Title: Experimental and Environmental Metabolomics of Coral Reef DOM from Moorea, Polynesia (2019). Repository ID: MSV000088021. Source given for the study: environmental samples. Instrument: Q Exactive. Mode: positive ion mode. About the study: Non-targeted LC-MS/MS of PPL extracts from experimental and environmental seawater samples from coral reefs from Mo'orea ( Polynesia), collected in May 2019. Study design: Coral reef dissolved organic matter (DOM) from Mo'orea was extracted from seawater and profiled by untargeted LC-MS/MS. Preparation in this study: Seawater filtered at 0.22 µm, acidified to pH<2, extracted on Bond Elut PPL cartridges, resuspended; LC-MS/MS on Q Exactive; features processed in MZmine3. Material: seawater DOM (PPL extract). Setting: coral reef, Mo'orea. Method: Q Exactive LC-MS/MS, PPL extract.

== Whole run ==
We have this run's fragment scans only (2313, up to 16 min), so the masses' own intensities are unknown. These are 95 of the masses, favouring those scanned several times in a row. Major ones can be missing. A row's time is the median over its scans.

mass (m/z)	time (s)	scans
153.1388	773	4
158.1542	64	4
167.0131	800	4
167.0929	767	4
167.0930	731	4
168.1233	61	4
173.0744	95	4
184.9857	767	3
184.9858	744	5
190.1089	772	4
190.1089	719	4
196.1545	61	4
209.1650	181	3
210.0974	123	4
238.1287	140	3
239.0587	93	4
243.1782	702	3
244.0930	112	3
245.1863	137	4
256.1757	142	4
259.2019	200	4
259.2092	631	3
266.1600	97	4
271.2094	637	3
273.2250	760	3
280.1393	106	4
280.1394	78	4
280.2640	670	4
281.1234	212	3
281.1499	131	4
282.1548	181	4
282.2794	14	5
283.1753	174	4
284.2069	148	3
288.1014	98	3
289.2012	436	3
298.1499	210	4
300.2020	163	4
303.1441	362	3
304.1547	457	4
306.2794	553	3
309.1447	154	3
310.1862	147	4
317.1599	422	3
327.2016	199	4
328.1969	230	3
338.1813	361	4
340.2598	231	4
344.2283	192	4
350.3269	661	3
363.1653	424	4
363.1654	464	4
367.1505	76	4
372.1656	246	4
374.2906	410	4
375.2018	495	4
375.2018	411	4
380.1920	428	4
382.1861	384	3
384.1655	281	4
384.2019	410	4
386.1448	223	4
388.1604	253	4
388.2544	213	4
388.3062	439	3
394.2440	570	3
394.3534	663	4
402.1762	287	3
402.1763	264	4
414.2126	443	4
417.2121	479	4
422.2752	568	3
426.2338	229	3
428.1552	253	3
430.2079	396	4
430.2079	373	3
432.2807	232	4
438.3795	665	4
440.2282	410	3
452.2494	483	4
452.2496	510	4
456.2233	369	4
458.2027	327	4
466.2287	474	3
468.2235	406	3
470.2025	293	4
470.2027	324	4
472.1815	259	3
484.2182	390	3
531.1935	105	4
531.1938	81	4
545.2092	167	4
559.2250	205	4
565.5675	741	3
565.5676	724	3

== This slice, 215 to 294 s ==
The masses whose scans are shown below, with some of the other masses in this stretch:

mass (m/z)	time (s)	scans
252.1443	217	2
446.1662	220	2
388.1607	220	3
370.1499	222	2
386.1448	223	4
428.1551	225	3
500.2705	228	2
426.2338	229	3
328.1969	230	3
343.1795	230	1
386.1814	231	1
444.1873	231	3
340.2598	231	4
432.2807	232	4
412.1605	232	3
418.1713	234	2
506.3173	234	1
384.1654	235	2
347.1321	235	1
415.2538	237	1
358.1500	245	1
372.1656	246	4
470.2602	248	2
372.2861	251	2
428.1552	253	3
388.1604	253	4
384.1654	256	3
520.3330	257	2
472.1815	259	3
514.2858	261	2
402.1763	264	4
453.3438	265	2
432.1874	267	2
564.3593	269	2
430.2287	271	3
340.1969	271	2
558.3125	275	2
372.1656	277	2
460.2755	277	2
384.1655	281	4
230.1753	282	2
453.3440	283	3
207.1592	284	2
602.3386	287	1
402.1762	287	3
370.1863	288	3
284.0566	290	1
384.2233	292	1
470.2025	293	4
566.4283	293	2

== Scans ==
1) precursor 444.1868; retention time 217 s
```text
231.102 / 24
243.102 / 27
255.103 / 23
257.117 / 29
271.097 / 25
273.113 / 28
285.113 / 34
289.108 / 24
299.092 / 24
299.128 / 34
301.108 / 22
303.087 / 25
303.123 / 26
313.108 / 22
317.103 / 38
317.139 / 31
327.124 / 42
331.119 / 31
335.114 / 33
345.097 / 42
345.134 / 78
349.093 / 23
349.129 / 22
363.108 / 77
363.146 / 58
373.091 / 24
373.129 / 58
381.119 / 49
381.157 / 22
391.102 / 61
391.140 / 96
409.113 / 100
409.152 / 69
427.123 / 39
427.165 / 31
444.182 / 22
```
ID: Likely formula C20H26O10 ([M+NH4]+, ion C20H30NO10+). Estimated probability 0.95.
Assigned peaks:
m/z 231.102 C14H15O3+
m/z 243.102 C15H15O3+
m/z 285.113 C17H17O4+
m/z 299.092 C17H15O5+
m/z 299.128 C18H19O4+
m/z 301.108 C17H17O5+
m/z 303.123 C17H19O5+
m/z 313.108 C18H17O5+
m/z 317.103 C17H17O6+
m/z 317.139 C18H21O5+
m/z 327.124 C19H19O5+
m/z 331.119 C18H19O6+
m/z 335.114 C17H19O7+
m/z 345.097 C18H17O7+
m/z 345.134 C19H21O6+
m/z 349.093 C17H17O8+
m/z 349.129 C18H21O7+
m/z 363.108 C18H19O8+
m/z 363.146 C19H23O7+
m/z 373.129 C20H21O7+
m/z 381.119 C18H21O9+
m/z 391.140 C20H23O8+

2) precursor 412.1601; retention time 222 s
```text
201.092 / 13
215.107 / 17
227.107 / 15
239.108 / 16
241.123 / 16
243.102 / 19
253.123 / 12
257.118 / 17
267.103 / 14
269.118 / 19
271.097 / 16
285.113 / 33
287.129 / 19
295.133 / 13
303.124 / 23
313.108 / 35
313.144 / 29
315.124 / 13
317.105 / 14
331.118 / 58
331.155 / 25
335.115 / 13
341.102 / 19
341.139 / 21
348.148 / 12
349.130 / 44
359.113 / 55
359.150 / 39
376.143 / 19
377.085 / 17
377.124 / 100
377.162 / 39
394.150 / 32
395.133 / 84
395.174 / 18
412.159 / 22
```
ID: Ion formula C19H26NO9+; adduct and structure open. Estimated probability 0.99.
Assigned peaks:
m/z 201.092 C13H13O2+
m/z 215.107 C14H15O2+
m/z 227.107 C15H15O2+
m/z 239.108 C16H15O2+
m/z 241.123 C16H17O2+
m/z 243.102 C15H15O3+
m/z 253.123 C17H17O2+
m/z 257.118 C16H17O3+
m/z 269.118 C17H17O3+
m/z 271.097 C16H15O4+
m/z 285.113 C17H17O4+
m/z 287.129 C17H19O4+
m/z 303.124 C17H19O5+
m/z 313.108 C18H17O5+
m/z 315.124 C18H19O5+
m/z 331.118 C18H19O6+
m/z 341.102 C19H17O6+
m/z 359.113 C19H19O7+
m/z 377.124 C19H21O8+
m/z 394.150 C19H24NO8+
m/z 412.159 C19H26NO9+ precursor

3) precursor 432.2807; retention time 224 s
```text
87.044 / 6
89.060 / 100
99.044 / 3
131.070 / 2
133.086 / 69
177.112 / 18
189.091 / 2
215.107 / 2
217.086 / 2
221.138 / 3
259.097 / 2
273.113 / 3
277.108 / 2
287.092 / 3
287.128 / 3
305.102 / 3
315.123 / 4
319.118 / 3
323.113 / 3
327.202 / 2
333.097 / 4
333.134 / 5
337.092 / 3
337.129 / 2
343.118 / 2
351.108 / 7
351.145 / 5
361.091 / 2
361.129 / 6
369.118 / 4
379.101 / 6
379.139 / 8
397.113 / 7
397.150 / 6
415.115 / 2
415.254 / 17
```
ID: [M+NH4]+ of C18H38O10; probably Nonaethylene glycol, OCCOCCOCCOCCOCCOCCOCCOCCOCCO or a near isomer. Estimated probability 0.85.
Structure candidates for C18H38O10 [M+NH4]+, most likely first:
Nonaethylene glycol, OCCOCCOCCOCCOCCOCCOCCOCCOCCO: 0.47
not listed: 0.53
Assigned peaks:
m/z 87.044 C4H7O2+
m/z 89.060 C4H9O2+
m/z 133.086 C6H13O3+
m/z 177.112 C8H17O4+
m/z 415.254 C18H39O10+

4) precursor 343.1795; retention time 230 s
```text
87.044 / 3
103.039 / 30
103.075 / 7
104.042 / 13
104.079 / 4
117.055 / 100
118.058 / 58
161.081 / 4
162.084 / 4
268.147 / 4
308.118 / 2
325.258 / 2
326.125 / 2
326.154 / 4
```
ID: Likely formula C13H24O9 ([M+NH4]+, ion C13H28NO9+). What was isolated is the M+1 isotope of that ion. Estimated probability 0.81.

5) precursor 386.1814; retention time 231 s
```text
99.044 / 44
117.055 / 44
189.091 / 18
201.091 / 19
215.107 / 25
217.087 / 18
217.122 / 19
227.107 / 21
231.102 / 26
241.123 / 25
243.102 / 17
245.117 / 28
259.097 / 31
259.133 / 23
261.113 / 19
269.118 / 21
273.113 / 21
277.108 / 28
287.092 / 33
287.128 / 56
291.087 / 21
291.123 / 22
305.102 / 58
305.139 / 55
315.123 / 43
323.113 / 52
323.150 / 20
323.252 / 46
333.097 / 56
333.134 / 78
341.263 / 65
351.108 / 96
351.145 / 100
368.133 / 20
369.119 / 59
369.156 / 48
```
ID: Likely formula C18H24O8 ([M+NH4]+, ion C18H28NO8+). Estimated probability 0.97.
Assigned peaks:
m/z 99.044 C5H7O2+
m/z 117.055 C5H9O3+
m/z 189.091 C12H13O2+
m/z 201.091 C13H13O2+
m/z 217.122 C14H17O2+
m/z 227.107 C15H15O2+
m/z 241.123 C16H17O2+
m/z 243.102 C15H15O3+
m/z 245.117 C15H17O3+
m/z 259.097 C15H15O4+
m/z 259.133 C16H19O3+
m/z 261.113 C15H17O4+
m/z 269.118 C17H17O3+
m/z 273.113 C16H17O4+
m/z 277.108 C15H17O5+
m/z 287.092 C16H15O5+
m/z 287.128 C17H19O4+
m/z 291.087 C15H15O6+
m/z 291.123 C16H19O5+
m/z 305.102 C16H17O6+
m/z 305.139 C17H21O5+
m/z 315.123 C18H19O5+
m/z 323.113 C16H19O7+
m/z 323.150 C17H23O6+
m/z 333.134 C18H21O6+
m/z 351.145 C18H23O7+
m/z 369.156 C18H25O8+

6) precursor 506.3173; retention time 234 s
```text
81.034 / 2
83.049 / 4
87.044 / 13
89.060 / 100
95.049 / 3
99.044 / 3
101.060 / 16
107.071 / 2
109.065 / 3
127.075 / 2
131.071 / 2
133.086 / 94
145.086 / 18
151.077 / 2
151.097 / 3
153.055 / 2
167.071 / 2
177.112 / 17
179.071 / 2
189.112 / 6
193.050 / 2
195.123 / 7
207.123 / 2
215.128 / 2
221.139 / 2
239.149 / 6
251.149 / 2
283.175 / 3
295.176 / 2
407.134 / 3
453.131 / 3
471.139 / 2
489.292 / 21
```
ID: Likely formula C21H44O12 ([M+NH4]+, ion C21H48NO12+). Estimated probability 0.99.
Structure candidates for C21H44O12 [M+NH4]+, most likely first:
OCCOCCOCCOCCOCCOCC(O)COCCOCCOCCOCCO (in silico): 0.06
OCCOCCOCCOCCOCCOCCOCC(O)COCCOCCOCCO (in silico): 0.06
not listed: 0.88
Assigned peaks:
m/z 87.044 C4H7O2+
m/z 89.060 C4H9O2+
m/z 101.060 C5H9O2+
m/z 133.086 C6H13O3+
m/z 145.086 C7H13O3+
m/z 177.112 C8H17O4+
m/z 189.112 C9H17O4+
m/z 195.123 C8H19O5+
m/z 239.149 C10H23O6+
m/z 489.292 C21H45O12+

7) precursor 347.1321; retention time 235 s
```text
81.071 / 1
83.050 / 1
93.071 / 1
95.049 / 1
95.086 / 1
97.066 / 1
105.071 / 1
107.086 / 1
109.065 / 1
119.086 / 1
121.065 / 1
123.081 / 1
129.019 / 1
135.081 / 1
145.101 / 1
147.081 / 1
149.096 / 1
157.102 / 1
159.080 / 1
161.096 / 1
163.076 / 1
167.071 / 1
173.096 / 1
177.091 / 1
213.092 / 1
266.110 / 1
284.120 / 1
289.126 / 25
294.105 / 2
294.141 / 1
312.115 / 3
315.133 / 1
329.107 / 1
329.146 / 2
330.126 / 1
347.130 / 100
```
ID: Likely metal adduct ion. Estimated probability 0.51.

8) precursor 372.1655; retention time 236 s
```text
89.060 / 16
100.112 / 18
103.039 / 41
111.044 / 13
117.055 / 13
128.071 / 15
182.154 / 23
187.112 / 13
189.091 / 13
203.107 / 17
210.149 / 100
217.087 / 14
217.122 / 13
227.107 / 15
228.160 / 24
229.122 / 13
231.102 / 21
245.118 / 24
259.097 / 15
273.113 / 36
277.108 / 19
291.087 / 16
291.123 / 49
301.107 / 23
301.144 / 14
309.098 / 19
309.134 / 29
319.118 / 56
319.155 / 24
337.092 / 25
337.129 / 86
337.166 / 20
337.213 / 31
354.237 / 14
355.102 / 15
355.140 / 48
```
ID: Ion formula C17H26NO8+; adduct and structure open. Estimated probability 1.00.
Assigned peaks:
m/z 89.060 C4H9O2+
m/z 103.039 C4H7O3+
m/z 111.044 C6H7O2+
m/z 117.055 C5H9O3+
m/z 182.154 C11H20NO+
m/z 187.112 C13H15O+
m/z 189.091 C12H13O2+
m/z 203.107 C13H15O2+
m/z 210.149 C12H20NO2+
m/z 217.122 C14H17O2+
m/z 227.107 C15H15O2+
m/z 228.160 C12H22NO3+
m/z 229.122 C15H17O2+
m/z 231.102 C14H15O3+
m/z 245.118 C15H17O3+
m/z 259.097 C15H15O4+
m/z 273.113 C16H17O4+
m/z 277.108 C15H17O5+
m/z 291.087 C15H15O6+
m/z 291.123 C16H19O5+
m/z 301.107 C17H17O5+
m/z 309.098 C15H17O7+
m/z 309.134 C16H21O6+
m/z 319.118 C17H19O6+
m/z 337.129 C17H21O7+
m/z 355.140 C17H23O8+

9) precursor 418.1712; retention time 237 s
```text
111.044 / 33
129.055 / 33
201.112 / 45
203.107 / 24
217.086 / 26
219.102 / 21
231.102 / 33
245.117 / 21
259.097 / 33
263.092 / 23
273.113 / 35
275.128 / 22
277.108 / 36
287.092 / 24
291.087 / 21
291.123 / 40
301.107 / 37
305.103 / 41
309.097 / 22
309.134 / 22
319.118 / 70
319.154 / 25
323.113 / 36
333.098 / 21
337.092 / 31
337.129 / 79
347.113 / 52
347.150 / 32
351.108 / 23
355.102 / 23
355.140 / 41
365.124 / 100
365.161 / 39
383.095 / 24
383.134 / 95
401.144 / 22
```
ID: Likely formula C18H24O10 ([M+NH4]+, ion C18H28NO10+). Estimated probability 0.93.
Assigned peaks:
m/z 111.044 C6H7O2+
m/z 129.055 C6H9O3+
m/z 201.112 C10H17O4+
m/z 203.107 C13H15O2+
m/z 217.086 C13H13O3+
m/z 219.102 C13H15O3+
m/z 245.117 C15H17O3+
m/z 259.097 C15H15O4+
m/z 273.113 C16H17O4+
m/z 275.128 C16H19O4+
m/z 277.108 C15H17O5+
m/z 287.092 C16H15O5+
m/z 291.087 C15H15O6+
m/z 291.123 C16H19O5+
m/z 301.107 C17H17O5+
m/z 305.103 C16H17O6+
m/z 309.097 C15H17O7+
m/z 309.134 C16H21O6+
m/z 319.118 C17H19O6+
m/z 323.113 C16H19O7+
m/z 333.098 C17H17O7+
m/z 337.092 C16H17O8+
m/z 337.129 C17H21O7+
m/z 347.113 C18H19O7+
m/z 351.108 C17H19O8+
m/z 355.102 C16H19O9+
m/z 355.140 C17H23O8+
m/z 365.124 C18H21O8+
m/z 383.134 C18H23O9+
m/z 401.144 C18H25O10+

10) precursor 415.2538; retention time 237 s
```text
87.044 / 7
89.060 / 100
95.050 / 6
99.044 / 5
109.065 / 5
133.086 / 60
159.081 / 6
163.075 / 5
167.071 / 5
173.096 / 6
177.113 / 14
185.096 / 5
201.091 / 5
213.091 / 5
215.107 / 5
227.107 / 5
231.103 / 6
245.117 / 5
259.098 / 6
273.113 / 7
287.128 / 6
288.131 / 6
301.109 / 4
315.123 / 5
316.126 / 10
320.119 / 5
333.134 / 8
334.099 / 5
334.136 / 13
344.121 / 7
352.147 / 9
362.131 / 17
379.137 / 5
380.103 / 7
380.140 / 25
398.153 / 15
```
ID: This mass peaks at the same time as that of scan 3, and together they fit one molecule, C18H38O10, as [M+NH4]+ there and [M+H]+ here. [M+H]+ of C18H38O10; probably Nonaethylene glycol, OCCOCCOCCOCCOCCOCCOCCOCCOCCO or a near isomer. Estimated probability 0.80.
Structure candidates for C18H38O10 [M+H]+, most likely first:
Nonaethylene glycol, OCCOCCOCCOCCOCCOCCOCCOCCOCCO: 0.37
not listed: 0.63
Assigned peaks:
m/z 87.044 C4H7O2+
m/z 89.060 C4H9O2+
m/z 95.050 C6H7O+
m/z 99.044 C5H7O2+
m/z 109.065 C7H9O+
m/z 133.086 C6H13O3+
m/z 159.081 C11H11O+
m/z 163.075 C10H11O2+
m/z 167.071 C9H11O3+
m/z 173.096 C12H13O+
m/z 177.113 C8H17O4+
m/z 185.096 C13H13O+
m/z 201.091 C13H13O2+
m/z 213.091 C14H13O2+
m/z 215.107 C14H15O2+
m/z 227.107 C15H15O2+

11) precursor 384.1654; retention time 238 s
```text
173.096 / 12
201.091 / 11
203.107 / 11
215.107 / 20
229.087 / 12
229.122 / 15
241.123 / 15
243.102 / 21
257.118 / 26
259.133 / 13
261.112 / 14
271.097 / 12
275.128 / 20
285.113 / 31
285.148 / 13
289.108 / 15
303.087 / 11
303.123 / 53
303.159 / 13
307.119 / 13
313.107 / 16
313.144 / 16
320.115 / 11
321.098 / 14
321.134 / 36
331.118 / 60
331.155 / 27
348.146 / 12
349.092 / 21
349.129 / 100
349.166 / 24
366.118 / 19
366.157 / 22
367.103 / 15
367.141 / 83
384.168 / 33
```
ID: Likely formula C18H22O8 ([M+NH4]+, ion C18H26NO8+). Estimated probability 0.99.
Assigned peaks:
m/z 173.096 C12H13O+
m/z 201.091 C13H13O2+
m/z 203.107 C13H15O2+
m/z 215.107 C14H15O2+
m/z 229.122 C15H17O2+
m/z 241.123 C16H17O2+
m/z 243.102 C15H15O3+
m/z 257.118 C16H17O3+
m/z 259.133 C16H19O3+
m/z 261.112 C15H17O4+
m/z 271.097 C16H15O4+
m/z 275.128 C16H19O4+
m/z 285.113 C17H17O4+
m/z 289.108 C16H17O5+
m/z 303.087 C16H15O6+
m/z 303.123 C17H19O5+
m/z 313.107 C18H17O5+
m/z 321.098 C16H17O7+
m/z 321.134 C17H21O6+
m/z 331.118 C18H19O6+
m/z 349.129 C18H21O7+
m/z 384.168 C18H26NO8+ precursor

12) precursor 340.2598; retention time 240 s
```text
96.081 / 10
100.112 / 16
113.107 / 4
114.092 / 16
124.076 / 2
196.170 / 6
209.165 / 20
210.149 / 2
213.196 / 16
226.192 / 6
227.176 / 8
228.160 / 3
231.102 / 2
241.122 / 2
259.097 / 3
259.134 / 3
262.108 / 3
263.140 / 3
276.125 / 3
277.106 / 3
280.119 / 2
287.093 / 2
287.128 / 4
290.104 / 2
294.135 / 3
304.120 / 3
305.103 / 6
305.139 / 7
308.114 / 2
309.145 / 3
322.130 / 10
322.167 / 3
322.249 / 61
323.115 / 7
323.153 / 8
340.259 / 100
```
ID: Likely formula C18H33N3O3 ([M+H]+, ion C18H34N3O3+). Estimated probability 0.89.
Structure candidates for C18H33N3O3 [M+H]+, most likely first:
O=C1CCCCCNC(=O)CCCCC(=O)NCCCCCCN1 (in silico): 0.17
O=C1CCCCCNC(=O)CCCCCNC(=O)CCCCCN1: 0.12
not listed: 0.71
Assigned peaks:
m/z 96.081 C6H10N+
m/z 100.112 C6H14N+
m/z 113.107 C6H13N2+
m/z 114.092 C6H12NO+
m/z 196.170 C12H22NO+
m/z 209.165 C12H21N2O+
m/z 213.196 C12H25N2O+
m/z 226.192 C12H24N3O+
m/z 227.176 C12H23N2O2+
m/z 228.160 C12H22NO3+
m/z 322.249 C18H32N3O2+
m/z 340.259 C18H34N3O3+ precursor

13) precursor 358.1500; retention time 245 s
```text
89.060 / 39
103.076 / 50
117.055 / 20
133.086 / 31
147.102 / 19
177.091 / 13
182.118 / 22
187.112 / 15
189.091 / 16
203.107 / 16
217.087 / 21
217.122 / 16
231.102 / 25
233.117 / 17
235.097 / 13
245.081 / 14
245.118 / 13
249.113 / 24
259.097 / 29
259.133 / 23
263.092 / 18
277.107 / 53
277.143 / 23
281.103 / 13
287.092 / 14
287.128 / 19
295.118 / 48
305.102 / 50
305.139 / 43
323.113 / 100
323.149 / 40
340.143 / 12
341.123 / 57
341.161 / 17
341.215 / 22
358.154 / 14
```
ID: Ion formula C16H24NO8+; adduct and structure open. Estimated probability 1.00.
Assigned peaks:
m/z 89.060 C4H9O2+
m/z 103.076 C5H11O2+
m/z 117.055 C5H9O3+
m/z 133.086 C6H13O3+
m/z 147.102 C7H15O3+
m/z 177.091 C11H13O2+
m/z 182.118 C10H16NO2+
m/z 187.112 C13H15O+
m/z 189.091 C12H13O2+
m/z 203.107 C13H15O2+
m/z 217.087 C13H13O3+
m/z 217.122 C14H17O2+
m/z 231.102 C14H15O3+
m/z 233.117 C14H17O3+
m/z 235.097 C13H15O4+
m/z 245.081 C14H13O4+
m/z 245.118 C15H17O3+
m/z 249.113 C14H17O4+
m/z 259.097 C15H15O4+
m/z 263.092 C14H15O5+
m/z 277.107 C15H17O5+
m/z 281.103 C14H17O6+
m/z 287.092 C16H15O5+
m/z 295.118 C15H19O6+
m/z 305.102 C16H17O6+
m/z 323.113 C16H19O7+
m/z 341.123 C16H21O8+
m/z 358.154 C16H24NO8+ precursor

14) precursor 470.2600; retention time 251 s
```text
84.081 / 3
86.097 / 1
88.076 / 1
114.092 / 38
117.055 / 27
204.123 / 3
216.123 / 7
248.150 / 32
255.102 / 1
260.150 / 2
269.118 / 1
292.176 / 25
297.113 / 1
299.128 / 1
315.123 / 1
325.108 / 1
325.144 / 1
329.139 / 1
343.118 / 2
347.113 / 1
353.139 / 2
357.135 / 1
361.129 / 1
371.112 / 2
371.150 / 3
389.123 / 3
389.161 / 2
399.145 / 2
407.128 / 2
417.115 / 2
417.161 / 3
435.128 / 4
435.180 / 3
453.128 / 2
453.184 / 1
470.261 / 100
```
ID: Ion formula probably C20H40NO11+. This ion alone may not settle the call. Estimated probability 0.57.
Assigned peaks:
m/z 84.081 C5H10N+
m/z 114.092 C6H12NO+
m/z 117.055 C5H9O3+
m/z 204.123 C9H18NO4+
m/z 216.123 C10H18NO4+
m/z 248.150 C11H22NO5+
m/z 260.150 C12H22NO5+
m/z 292.176 C13H26NO6+
m/z 470.261 C20H40NO11+ precursor

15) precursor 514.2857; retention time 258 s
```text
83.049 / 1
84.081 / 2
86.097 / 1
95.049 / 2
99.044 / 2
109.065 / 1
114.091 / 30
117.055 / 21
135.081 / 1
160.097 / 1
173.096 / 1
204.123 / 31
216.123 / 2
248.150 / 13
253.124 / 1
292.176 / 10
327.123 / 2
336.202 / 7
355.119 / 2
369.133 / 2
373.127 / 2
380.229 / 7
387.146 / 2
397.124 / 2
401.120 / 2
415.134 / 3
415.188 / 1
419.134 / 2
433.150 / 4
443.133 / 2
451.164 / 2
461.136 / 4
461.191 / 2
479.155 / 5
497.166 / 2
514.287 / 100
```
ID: Likely formula C22H43NO12 ([M+H]+, ion C22H44NO12+). Estimated probability 0.80.
Assigned peaks:
m/z 83.049 C5H7O+
m/z 84.081 C5H10N+
m/z 86.097 C5H12N+
m/z 95.049 C6H7O+
m/z 99.044 C5H7O2+
m/z 109.065 C7H9O+
m/z 114.091 C6H12NO+
m/z 117.055 C5H9O3+
m/z 135.081 C9H11O+
m/z 160.097 C7H14NO3+
m/z 173.096 C12H13O+
m/z 204.123 C9H18NO4+
m/z 216.123 C10H18NO4+
m/z 248.150 C11H22NO5+
m/z 292.176 C13H26NO6+
m/z 336.202 C15H30NO7+
m/z 380.229 C17H34NO8+
m/z 514.287 C22H44NO12+ precursor

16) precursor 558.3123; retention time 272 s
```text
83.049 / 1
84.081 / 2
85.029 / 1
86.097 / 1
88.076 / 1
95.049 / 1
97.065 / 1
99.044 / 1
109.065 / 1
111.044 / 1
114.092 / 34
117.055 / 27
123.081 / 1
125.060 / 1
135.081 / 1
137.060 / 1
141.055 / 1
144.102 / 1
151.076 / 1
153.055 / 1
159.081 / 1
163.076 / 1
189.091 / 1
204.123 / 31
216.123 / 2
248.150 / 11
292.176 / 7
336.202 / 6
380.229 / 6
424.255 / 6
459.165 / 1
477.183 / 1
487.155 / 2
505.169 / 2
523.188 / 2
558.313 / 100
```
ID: Candidate ion formulas, none certain: C24H48NO13+, score 0.65. If C24H48NO13+: fragments: 424.255 C19H38NO9+, 380.229 C17H34NO8+, 336.202 C15H30NO7+, 292.176 C13H26NO6+, 248.150 C11H22NO5+, 216.123 C10H18NO4+, 204.123 C9H18NO4+, 117.055 C5H9O3+, 111.044 C6H7O2+, 95.049 C6H7O+. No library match.

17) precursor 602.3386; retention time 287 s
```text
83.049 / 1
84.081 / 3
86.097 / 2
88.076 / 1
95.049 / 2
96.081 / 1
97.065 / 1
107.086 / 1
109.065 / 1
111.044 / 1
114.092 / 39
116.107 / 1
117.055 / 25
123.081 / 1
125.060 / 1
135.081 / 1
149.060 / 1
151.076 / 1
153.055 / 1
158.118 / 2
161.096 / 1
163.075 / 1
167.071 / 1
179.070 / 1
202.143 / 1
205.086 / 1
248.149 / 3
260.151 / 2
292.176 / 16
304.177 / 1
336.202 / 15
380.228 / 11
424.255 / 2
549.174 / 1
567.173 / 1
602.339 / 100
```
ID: Candidate ion formulas, none certain: C26H52NO14+, score 0.73. If C26H52NO14+: assigned ions: 424.255 C19H38NO9+, 380.228 C17H34NO8+, 336.202 C15H30NO7+, 292.176 C13H26NO6+, 248.149 C11H22NO5+, 117.055 C5H9O3+, 95.049 C6H7O+. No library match.

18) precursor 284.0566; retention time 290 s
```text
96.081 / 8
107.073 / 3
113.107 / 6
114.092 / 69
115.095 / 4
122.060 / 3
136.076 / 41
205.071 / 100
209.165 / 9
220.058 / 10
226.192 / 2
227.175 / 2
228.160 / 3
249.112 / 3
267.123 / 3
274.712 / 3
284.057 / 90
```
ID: Likely formula C10H12F3NO3S ([M+H]+, ion C10H13F3NO3S+). Estimated probability 0.99.
Structure candidates for C10H12F3NO3S [M+H]+, most likely first:
Cc1c(OCC(F)(F)F)ccnc1CS(C)(=O)=O: 0.18
not listed: 0.82
Assigned peaks:
m/z 96.081 C6H10N+
m/z 114.092 C6H12NO+
m/z 136.076 C8H10NO+
m/z 205.071 C9H10F3NO+•
m/z 220.058 C9H9F3NO2+
m/z 284.057 C10H13F3NO3S+ precursor

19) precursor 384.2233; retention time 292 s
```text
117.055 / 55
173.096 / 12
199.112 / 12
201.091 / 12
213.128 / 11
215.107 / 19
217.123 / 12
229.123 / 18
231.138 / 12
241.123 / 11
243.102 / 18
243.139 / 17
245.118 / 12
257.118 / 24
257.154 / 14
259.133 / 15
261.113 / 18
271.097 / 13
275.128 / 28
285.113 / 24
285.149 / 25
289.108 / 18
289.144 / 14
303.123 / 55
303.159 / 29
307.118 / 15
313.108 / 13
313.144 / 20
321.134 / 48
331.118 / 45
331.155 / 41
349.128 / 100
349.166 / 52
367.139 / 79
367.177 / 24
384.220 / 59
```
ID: Fragments with one fitting formula: 117.055 C5H9O3+. No formula scored well. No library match.

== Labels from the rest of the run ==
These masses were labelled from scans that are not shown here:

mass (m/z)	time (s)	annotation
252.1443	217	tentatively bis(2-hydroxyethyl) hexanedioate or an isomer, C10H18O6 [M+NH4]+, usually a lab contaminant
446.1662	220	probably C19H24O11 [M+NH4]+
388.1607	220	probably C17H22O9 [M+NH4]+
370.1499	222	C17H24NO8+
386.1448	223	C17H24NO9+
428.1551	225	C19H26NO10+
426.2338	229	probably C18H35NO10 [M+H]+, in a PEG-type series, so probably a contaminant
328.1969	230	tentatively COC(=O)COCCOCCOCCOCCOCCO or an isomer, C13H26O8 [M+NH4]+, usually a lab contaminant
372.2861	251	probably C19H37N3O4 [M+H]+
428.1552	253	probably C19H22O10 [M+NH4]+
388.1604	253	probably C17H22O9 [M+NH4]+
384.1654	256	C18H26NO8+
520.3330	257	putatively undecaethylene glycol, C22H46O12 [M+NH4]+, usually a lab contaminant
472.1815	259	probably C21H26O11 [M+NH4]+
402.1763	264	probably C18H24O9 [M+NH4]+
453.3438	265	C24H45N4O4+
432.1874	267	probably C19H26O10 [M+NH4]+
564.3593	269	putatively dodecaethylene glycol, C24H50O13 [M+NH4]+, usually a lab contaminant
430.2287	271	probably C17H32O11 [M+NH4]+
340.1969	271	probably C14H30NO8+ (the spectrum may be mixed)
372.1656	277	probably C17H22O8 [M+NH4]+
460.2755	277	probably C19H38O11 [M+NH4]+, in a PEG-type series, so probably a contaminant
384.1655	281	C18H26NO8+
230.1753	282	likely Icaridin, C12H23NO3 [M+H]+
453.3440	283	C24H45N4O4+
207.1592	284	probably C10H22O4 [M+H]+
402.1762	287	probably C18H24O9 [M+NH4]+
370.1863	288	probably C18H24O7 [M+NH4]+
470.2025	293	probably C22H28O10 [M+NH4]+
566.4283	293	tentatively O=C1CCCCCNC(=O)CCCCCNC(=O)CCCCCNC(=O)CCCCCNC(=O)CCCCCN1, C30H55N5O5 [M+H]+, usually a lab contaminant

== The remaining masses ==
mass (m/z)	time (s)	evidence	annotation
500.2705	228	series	probably a PEG-type polymer or detergent, one of a series 44.026 Da apart in neutral mass
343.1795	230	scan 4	perhaps an isotope peak of C13H28NO9+
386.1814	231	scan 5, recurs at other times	probably C18H24O8 [M+NH4]+ (perhaps background, or a peak's tail)
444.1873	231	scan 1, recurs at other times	probably C20H26O10 [M+NH4]+ (perhaps background, or a peak's tail)
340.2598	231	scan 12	probably C18H33N3O3 [M+H]+
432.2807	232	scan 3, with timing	probably [M+NH4]+ of the molecule that gives 415.2538 (likely Nonaethylene glycol or an isomer), usually a lab contaminant
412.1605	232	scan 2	C19H26NO9+
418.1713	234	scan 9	probably C18H24O10 [M+NH4]+
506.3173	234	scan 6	probably C21H44O12 [M+NH4]+
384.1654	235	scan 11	probably C18H22O8 [M+NH4]+
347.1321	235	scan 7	probably a metal adduct ion
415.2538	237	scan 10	likely Nonaethylene glycol or an isomer, C18H38O10 [M+H]+, usually a lab contaminant
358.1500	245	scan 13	C16H24NO8+
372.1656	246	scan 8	C17H26NO8+
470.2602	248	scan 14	tentatively C20H40NO11+, in a PEG-type series, so probably a contaminant
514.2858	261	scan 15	probably C22H43NO12 [M+H]+, in a PEG-type series, so probably a contaminant
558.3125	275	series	probably a PEG-type polymer or detergent, one of a series 44.026 Da apart in neutral mass
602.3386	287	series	probably a PEG-type polymer or detergent, one of a series 44.026 Da apart in neutral mass
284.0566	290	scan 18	probably C10H12F3NO3S [M+H]+
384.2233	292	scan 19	unknown

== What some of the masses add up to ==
- At 237 s, 2 masses probably come from one molecule, likely Nonaethylene glycol or an isomer (C18H38O10), usually a lab contaminant: 415.2538 [M+H]+ and 432.2807 [M+NH4]+.